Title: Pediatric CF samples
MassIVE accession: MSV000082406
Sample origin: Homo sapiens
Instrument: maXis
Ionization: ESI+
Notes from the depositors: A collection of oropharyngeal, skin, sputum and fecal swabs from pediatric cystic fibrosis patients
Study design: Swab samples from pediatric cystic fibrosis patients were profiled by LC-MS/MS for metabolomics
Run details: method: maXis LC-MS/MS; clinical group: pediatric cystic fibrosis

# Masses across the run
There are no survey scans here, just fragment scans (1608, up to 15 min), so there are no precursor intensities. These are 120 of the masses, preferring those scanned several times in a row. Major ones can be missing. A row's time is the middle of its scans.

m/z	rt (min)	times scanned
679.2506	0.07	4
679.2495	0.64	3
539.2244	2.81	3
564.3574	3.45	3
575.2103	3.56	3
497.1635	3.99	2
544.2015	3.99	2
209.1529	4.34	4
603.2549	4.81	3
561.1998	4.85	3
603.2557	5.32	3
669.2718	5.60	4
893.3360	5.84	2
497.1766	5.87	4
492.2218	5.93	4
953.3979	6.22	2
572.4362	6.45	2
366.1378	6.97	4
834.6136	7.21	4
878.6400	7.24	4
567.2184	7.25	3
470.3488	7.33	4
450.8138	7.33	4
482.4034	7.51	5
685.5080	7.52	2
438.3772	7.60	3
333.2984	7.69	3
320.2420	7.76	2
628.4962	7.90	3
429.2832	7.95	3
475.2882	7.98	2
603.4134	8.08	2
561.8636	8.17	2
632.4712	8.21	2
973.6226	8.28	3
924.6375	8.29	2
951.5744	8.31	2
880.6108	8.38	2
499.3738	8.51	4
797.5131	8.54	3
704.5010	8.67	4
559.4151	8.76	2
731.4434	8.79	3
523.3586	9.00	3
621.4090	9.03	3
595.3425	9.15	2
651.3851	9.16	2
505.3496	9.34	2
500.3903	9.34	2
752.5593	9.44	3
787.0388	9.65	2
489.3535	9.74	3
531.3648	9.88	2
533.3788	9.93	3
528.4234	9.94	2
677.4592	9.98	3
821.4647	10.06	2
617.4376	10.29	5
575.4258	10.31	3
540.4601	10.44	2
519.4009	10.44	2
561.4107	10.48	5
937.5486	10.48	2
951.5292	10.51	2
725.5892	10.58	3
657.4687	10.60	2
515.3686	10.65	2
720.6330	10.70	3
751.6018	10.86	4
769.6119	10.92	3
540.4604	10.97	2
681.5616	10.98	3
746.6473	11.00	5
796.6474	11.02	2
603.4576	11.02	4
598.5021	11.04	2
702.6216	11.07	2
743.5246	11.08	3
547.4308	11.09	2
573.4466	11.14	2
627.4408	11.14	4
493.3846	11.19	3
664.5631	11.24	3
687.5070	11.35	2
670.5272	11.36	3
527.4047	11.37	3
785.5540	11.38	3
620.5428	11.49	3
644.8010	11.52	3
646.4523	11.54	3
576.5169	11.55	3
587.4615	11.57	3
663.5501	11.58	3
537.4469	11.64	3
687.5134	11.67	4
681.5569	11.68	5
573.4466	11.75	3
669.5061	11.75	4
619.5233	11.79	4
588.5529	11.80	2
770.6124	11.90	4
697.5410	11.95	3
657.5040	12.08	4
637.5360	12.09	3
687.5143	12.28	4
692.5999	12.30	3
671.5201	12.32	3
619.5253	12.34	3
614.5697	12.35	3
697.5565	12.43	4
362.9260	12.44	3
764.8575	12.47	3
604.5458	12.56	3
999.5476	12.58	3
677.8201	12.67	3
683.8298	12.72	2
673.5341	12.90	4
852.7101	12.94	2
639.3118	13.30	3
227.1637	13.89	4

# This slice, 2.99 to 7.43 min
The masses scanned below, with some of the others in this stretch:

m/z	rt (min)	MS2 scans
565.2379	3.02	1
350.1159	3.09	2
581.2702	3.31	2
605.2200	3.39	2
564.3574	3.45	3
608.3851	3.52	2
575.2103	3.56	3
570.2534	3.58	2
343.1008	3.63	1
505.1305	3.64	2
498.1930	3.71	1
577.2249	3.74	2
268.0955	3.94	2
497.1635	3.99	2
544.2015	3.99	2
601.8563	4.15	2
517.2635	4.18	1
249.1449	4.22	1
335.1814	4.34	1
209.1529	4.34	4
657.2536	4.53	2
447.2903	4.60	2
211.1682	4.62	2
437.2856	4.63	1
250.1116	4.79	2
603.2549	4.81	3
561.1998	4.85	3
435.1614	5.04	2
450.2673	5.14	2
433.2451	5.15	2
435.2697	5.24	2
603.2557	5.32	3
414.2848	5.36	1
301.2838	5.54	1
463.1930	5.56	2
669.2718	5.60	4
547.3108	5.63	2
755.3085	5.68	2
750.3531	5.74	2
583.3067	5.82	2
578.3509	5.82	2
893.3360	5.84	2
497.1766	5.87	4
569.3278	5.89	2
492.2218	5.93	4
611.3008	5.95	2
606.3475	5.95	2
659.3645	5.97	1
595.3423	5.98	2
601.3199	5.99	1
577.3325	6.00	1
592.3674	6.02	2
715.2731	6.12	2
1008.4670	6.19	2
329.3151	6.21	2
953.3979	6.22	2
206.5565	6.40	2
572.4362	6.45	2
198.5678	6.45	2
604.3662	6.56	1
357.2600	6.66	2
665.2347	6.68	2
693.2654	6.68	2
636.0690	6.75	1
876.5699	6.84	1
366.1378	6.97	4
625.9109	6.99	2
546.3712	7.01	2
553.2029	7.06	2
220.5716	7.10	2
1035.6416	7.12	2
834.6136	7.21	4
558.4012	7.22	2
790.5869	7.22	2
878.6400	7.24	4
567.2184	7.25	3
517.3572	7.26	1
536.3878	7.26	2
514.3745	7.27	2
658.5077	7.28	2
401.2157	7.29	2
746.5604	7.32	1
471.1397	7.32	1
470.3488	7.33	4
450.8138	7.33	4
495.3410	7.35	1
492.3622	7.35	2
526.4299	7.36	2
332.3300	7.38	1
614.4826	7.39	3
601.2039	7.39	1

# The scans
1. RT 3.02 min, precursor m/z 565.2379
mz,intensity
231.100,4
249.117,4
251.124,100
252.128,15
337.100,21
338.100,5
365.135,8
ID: Tentative composition C30H38NaO9+. Confidence 0.57.
Fragment ions:
231.100 C14H15O3+
251.124 C12H20NaO4+
365.135 C20H22NaO5+

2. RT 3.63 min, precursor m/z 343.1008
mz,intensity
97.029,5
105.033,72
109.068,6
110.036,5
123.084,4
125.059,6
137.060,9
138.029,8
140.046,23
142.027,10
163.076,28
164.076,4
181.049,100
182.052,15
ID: Tentatively COc1cc(C(=O)OCC2OC(O)C(O)C(O)C2O)cc(OC)c1O or a related isomer (C15H20O10, [M+H-H2O]+). Confidence 0.50.
Candidates for C15H20O10 [M+H-H2O]+, with the chance of each:
COc1cc(C(=O)OCC2OC(O)C(O)C(O)C2O)cc(OC)c1O: 0.29
Benzoic acid + 1O, 2MeO, O-Hex, COc1cc(C(=O)OC2OC(CO)C(O)C(O)C2O)cc(OC)c1O: 0.08
COc1cc(C(=O)OC2C(O)OC(CO)C(O)C2O)cc(OC)c1O: 0.05
COc1cc(C(=O)OC2C(O)C(O)OC(CO)C2O)cc(OC)c1O (in silico): 0.04
not listed: 0.54
Fragment ions:
97.029 C5H5O2+
105.033 C7H5O+
125.059 C7H9O2+
137.060 C8H9O2+
140.046 C7H8O3+•
181.049 C9H9O4+

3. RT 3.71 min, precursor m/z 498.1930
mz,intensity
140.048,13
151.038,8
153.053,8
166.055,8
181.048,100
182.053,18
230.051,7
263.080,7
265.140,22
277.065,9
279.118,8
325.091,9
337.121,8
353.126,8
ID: Tentative composition C23H32NO11+. This scan alone may not settle the call. Confidence 0.51.
Fragment ions:
151.038 C8H7O3+
181.048 C9H9O4+
230.051 C5H12NO9+
325.091 C15H17O8+

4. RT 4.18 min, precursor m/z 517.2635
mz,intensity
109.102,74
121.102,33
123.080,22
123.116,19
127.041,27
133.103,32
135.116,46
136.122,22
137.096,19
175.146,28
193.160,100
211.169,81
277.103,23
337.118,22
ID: C25H41O11+; most likely C25H40O11 as [M+H]+. No structure assigned.

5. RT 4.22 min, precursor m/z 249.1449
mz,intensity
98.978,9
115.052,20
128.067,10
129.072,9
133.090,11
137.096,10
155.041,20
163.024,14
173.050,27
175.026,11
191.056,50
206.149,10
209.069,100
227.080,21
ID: Tentative composition C13H22NaO3+. Some main peaks are unassigned, so the spectrum may be mixed.

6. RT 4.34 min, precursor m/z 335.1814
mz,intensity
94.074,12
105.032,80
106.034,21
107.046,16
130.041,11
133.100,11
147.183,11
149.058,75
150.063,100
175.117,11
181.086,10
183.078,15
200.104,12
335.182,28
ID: Tentative composition C17H28NaO5+. This ion alone may not settle the call.

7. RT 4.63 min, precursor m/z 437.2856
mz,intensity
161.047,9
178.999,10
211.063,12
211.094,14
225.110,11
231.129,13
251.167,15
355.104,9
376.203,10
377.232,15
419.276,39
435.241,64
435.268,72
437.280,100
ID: Losses from the precursor: H2O to 419.276.

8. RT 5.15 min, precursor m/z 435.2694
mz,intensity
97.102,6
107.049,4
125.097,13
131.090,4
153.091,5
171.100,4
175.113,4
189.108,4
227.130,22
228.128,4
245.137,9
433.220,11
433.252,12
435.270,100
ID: Low-mass fragments fit 107.049 C7H7O+, 97.102 C7H13+.

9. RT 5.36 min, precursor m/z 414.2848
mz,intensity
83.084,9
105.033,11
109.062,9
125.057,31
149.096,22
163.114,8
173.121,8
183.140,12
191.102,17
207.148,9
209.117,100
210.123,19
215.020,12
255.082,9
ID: C22H40NO6+; most likely C22H36O6 as [M+NH4]+. No structure assigned. Confidence 0.72.
Fragment ions:
105.033 C7H5O+
149.096 C10H13O+
209.117 C12H17O3+

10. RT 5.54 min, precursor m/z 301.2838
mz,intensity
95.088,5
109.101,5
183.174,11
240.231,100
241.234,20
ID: Likely lauramidopropyl dimethylamine oxide, CCCCCCCCCCCC(=O)NCCC[N+](C)(C)[O-] or a close isomer (C17H36N2O2, [M+H]+). Confidence 0.74.
Fragment ions:
109.101 C8H13+
183.174 C12H23O+
240.231 C15H30NO+ (loss of C2H7NO)

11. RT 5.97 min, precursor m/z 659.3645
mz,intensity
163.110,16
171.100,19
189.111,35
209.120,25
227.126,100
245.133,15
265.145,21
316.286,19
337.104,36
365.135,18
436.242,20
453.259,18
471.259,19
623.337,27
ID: Unknown.

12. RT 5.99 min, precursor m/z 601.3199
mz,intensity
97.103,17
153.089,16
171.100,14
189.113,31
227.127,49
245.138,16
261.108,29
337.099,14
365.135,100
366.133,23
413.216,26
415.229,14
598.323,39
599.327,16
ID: Not annotated.

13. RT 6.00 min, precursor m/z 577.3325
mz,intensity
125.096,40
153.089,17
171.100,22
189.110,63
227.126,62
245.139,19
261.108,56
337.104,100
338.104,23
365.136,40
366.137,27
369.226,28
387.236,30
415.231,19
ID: Low-mass fragments fit 125.096 C8H13O+.

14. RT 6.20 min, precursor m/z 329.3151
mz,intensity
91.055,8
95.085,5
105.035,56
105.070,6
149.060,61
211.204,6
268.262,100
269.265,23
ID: Tentatively N,N-dimethyl-3-(tetradecanoylamino)propan-1-amine oxide, CCCCCCCCCCCCCC(=O)NCCC[N+](C)(C)[O-] or a related isomer (C19H40N2O2, [M+H]+).

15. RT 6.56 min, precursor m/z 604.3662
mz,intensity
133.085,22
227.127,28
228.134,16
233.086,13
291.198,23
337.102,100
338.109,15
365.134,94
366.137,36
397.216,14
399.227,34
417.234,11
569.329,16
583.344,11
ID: Losses from the precursor: H2O + NH3 to 569.329.

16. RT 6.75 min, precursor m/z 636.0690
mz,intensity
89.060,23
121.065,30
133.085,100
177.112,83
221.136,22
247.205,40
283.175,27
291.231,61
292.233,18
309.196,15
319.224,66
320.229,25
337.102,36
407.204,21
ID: Low-mass fragments fit 121.065 C8H9O+, 89.060 C4H9O2+.

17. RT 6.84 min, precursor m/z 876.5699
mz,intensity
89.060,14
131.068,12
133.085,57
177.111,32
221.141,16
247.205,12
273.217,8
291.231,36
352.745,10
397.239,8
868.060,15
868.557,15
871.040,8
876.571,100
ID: Low-mass fragments fit 89.060 C4H9O2+.

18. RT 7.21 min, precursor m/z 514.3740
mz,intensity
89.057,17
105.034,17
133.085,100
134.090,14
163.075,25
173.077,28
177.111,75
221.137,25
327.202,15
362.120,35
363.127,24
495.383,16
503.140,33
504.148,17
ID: No annotation.

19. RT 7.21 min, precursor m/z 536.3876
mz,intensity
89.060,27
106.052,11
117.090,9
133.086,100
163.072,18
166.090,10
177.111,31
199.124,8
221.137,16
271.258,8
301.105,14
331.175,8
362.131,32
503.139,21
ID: Low-mass fragments fit 133.086 C6H13O3+, 89.060 C4H9O2+.

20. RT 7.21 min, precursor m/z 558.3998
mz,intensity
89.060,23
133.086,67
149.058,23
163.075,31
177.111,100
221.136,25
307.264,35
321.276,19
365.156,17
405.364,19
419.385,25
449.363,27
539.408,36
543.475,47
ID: Low-mass fragments fit 133.086 C6H13O3+, 89.060 C4H9O2+.

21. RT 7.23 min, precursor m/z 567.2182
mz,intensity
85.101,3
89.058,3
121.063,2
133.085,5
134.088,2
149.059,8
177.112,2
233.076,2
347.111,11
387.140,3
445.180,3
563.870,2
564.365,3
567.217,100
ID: Tentative composition C29H36NaO10+. Confidence 0.83.
Fragment ions:
85.101 C6H13+
133.085 C6H13O3+
149.059 C9H9O2+
177.112 C8H17O4+
387.140 C19H24NaO7+
445.180 C22H30NaO8+
567.217 precursor

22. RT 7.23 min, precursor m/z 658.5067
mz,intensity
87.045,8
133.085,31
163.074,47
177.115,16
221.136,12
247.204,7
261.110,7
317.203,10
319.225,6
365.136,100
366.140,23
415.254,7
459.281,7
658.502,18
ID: Tentative composition C33H72NO11+. Some main peaks are unassigned, so the spectrum may be mixed.

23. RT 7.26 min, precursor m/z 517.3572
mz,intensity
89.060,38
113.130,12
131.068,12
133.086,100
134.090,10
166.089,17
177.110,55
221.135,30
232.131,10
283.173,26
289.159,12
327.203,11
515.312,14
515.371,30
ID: Low-mass fragments fit 133.086 C6H13O3+, 89.060 C4H9O2+.

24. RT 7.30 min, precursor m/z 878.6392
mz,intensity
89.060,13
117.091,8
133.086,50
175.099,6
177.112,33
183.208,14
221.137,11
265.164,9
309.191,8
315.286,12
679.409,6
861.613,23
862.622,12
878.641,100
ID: C43H92NO16+; most likely C43H88O16 as [M+NH4]+. No structure assigned. Confidence 0.71.
Candidates for C43H88O16 [M+NH4]+, with the chance of each:
CCCCCCCCCCCCCOCCOCCOCCOCCOCCOCCOCCOCCOCCOCCOCCOCCOCCOCCOCCO: 0.42
CC(C)CCCCCCCCCCOCCOCCOCCOCCOCCOCCOCCOCCOCCOCCOCCOCCOCCOCCOCCO: 0.07
not listed: 0.51
Fragment ions:
117.091 C6H13O2+
133.086 C6H13O3+
175.099 C11H13NO+•
177.112 C8H17O4+
221.137 C10H21O5+
265.164 C12H25O6+
309.191 C14H29O7+
679.409 C30H63O16+
861.613 C43H89O16+ (loss of NH3)
878.641 precursor

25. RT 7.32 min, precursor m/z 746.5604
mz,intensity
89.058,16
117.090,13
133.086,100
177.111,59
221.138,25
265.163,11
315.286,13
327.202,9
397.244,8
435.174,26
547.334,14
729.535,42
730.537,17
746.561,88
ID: Tentative composition C37H80NO13+. Confidence 0.53.
Candidates for C37H76O13 [M+NH4]+, with the chance of each:
CCCCCCCCCCCCCOCCOCCOCCOCCOCCOCCOCCOCCOCCOCCOCCOCCO: 0.28
CC(C)CCCCCCCCCCOCCOCCOCCOCCOCCOCCOCCOCCOCCOCCOCCOCCO: 0.04
CCCCCCC(CCCCC)COCCOCCOCCOCCOCCOCCOCCOCCOCCOCCOCCOCCO: 0.03
not listed: 0.65
Fragment ions:
117.090 C6H13O2+
133.086 C6H13O3+
177.111 C8H17O4+
221.138 C10H21O5+
265.163 C12H25O6+
327.202 C14H31O8+
547.334 C24H51O13+
729.535 C37H77O13+ (loss of NH3)
746.561 precursor

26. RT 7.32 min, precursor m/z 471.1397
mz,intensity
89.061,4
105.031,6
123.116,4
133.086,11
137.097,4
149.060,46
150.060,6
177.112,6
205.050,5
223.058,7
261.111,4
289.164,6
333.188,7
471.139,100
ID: Low-mass fragments fit 133.086 C6H13O3+, 123.116 C9H15+.

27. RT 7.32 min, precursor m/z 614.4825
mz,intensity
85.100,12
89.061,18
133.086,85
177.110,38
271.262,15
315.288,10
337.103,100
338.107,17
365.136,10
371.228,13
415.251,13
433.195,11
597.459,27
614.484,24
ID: C31H68NO10+; most likely C31H64O10 as [M+NH4]+. No structure assigned.

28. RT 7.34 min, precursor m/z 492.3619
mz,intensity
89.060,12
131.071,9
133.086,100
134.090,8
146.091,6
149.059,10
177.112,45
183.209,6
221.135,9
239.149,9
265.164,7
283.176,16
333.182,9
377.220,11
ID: Low-mass fragments fit 133.086 C6H13O3+, 89.060 C4H9O2+.

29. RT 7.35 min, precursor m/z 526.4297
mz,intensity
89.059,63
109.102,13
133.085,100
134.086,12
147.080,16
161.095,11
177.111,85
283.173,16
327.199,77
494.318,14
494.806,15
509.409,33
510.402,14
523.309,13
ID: Tentative composition C27H60NO8+. Confidence 0.63.
Fragment ions:
147.080 C10H11O+
161.095 C11H13O+
283.173 C12H27O7+
327.199 C14H31O8+

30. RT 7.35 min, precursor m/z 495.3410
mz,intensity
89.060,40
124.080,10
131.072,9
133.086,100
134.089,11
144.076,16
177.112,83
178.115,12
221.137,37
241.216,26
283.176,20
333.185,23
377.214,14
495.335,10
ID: Candidate ion formulas, none certain: C27H47N2O6+ 0.22. Low-mass fragments fit 144.076 C5H10N3O2+, 133.086 C6H13O3+, 89.060 C4H9O2+.

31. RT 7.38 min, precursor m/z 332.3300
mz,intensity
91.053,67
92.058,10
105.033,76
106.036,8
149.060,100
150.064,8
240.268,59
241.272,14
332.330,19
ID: Tentative composition C23H42N+. This scan alone may not settle the call. Some main peaks are unassigned, so the spectrum may be mixed.

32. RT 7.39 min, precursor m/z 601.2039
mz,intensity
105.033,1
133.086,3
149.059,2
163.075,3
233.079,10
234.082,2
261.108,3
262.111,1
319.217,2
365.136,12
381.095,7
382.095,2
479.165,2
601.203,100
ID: Tentative composition C32H34NaO10+. This scan alone may not settle the call. Confidence 0.81.
Fragment ions:
105.033 C7H5O+
133.086 C6H13O3+
149.059 C9H9O2+
163.075 C10H11O2+
233.079 C13H13O4+
261.108 C13H18NaO4+
479.165 C25H28NaO8+
601.203 precursor

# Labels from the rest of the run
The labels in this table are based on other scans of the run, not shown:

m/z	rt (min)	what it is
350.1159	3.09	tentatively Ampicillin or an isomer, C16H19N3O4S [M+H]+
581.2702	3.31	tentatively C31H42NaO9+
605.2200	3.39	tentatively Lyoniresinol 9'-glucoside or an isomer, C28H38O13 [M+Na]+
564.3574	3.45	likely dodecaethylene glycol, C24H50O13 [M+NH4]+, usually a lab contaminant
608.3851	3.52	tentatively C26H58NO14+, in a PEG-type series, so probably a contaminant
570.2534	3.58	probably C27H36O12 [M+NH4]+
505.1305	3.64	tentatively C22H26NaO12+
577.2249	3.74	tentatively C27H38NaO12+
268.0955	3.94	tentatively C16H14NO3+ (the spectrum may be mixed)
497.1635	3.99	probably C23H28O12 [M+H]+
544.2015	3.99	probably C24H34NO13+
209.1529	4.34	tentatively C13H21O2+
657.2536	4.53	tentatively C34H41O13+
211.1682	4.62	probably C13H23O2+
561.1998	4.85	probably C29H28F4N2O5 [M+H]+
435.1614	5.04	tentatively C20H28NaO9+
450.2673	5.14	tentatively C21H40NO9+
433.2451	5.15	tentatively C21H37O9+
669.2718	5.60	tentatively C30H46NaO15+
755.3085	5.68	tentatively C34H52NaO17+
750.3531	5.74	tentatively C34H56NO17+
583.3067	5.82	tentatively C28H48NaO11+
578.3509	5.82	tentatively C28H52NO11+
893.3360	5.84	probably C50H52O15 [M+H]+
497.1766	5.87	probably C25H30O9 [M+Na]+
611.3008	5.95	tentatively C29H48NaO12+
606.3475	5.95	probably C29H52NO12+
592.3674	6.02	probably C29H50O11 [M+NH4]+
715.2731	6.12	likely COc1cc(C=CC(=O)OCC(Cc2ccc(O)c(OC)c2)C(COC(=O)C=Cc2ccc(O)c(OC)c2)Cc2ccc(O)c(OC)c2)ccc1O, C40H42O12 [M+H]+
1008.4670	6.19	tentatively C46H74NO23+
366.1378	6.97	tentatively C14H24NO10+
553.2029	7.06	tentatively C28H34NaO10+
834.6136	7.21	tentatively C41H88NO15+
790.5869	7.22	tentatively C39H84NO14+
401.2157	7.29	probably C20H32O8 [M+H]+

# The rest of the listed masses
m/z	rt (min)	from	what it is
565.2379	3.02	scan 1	tentatively C30H38NaO9+
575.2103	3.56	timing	probably [M+Na]+ of the molecule that gives 570.2534 (C27H36O12)
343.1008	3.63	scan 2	tentatively COc1cc(C(=O)OCC2OC(O)C(O)C(O)C2O)cc(OC)c1O or an isomer, C15H20O10 [M+H-H2O]+
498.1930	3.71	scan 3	tentatively C23H32NO11+
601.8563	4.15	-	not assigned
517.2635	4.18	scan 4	probably C25H40O11 [M+H]+
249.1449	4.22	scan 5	tentatively C13H22NaO3+ (the spectrum may be mixed)
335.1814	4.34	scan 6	tentatively C17H28NaO5+
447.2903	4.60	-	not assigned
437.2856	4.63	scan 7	not assigned
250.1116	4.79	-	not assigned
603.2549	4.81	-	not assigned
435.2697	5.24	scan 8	not assigned
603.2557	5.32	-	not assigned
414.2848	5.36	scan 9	probably C22H36O6 [M+NH4]+
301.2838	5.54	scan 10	likely lauramidopropyl dimethylamine oxide or an isomer, C17H36N2O2 [M+H]+, usually a lab contaminant
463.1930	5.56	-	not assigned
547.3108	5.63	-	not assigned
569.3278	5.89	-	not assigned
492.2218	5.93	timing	probably [M+NH4]+ of the molecule that gives 497.1766 (C25H30O9)
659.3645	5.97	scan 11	not assigned
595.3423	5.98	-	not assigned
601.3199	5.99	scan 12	not assigned
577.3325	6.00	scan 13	not assigned
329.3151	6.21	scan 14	tentatively N,N-dimethyl-3-(tetradecanoylamino)propan-1-amine oxide or an isomer, C19H40N2O2 [M+H]+, usually a lab contaminant
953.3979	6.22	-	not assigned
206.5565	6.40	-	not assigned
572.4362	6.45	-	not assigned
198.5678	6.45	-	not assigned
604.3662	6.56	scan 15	not assigned
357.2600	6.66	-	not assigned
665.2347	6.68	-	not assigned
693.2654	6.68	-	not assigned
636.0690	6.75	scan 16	not assigned
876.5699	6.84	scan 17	not assigned
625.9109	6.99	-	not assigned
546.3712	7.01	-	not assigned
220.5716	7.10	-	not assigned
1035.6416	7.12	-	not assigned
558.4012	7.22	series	probably a PEG-type polymer or detergent, in a series 44.026 Da apart in neutral mass
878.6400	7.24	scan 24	probably C43H88O16 [M+NH4]+
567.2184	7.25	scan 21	tentatively C29H36NaO10+
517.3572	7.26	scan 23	not assigned
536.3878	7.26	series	probably a PEG-type polymer or detergent, in a series 44.026 Da apart in neutral mass
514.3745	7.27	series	probably a PEG-type polymer or detergent, in a series 44.026 Da apart in neutral mass
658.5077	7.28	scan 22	tentatively C33H72NO11+ (the spectrum may be mixed)
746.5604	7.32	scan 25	tentatively C37H80NO13+
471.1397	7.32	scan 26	not assigned
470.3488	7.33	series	probably a PEG-type polymer or detergent, in a series 44.026 Da apart in neutral mass
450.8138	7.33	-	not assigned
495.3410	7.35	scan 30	not assigned
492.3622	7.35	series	probably a PEG-type polymer or detergent, in a series 44.026 Da apart in neutral mass
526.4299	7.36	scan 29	tentatively C27H60NO8+
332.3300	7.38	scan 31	tentatively C23H42N+ (the spectrum may be mixed)
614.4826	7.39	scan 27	probably C31H64O10 [M+NH4]+
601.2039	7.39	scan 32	tentatively C32H34NaO10+

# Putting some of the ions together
- At 3.58 min, 2 masses probably come from one molecule, C27H36O12: 570.2534 [M+NH4]+ and 575.2103 [M+Na]+.
- At 5.87 min, 2 masses probably come from one molecule, C25H30O9: 497.1766 [M+Na]+ and 492.2218 [M+NH4]+.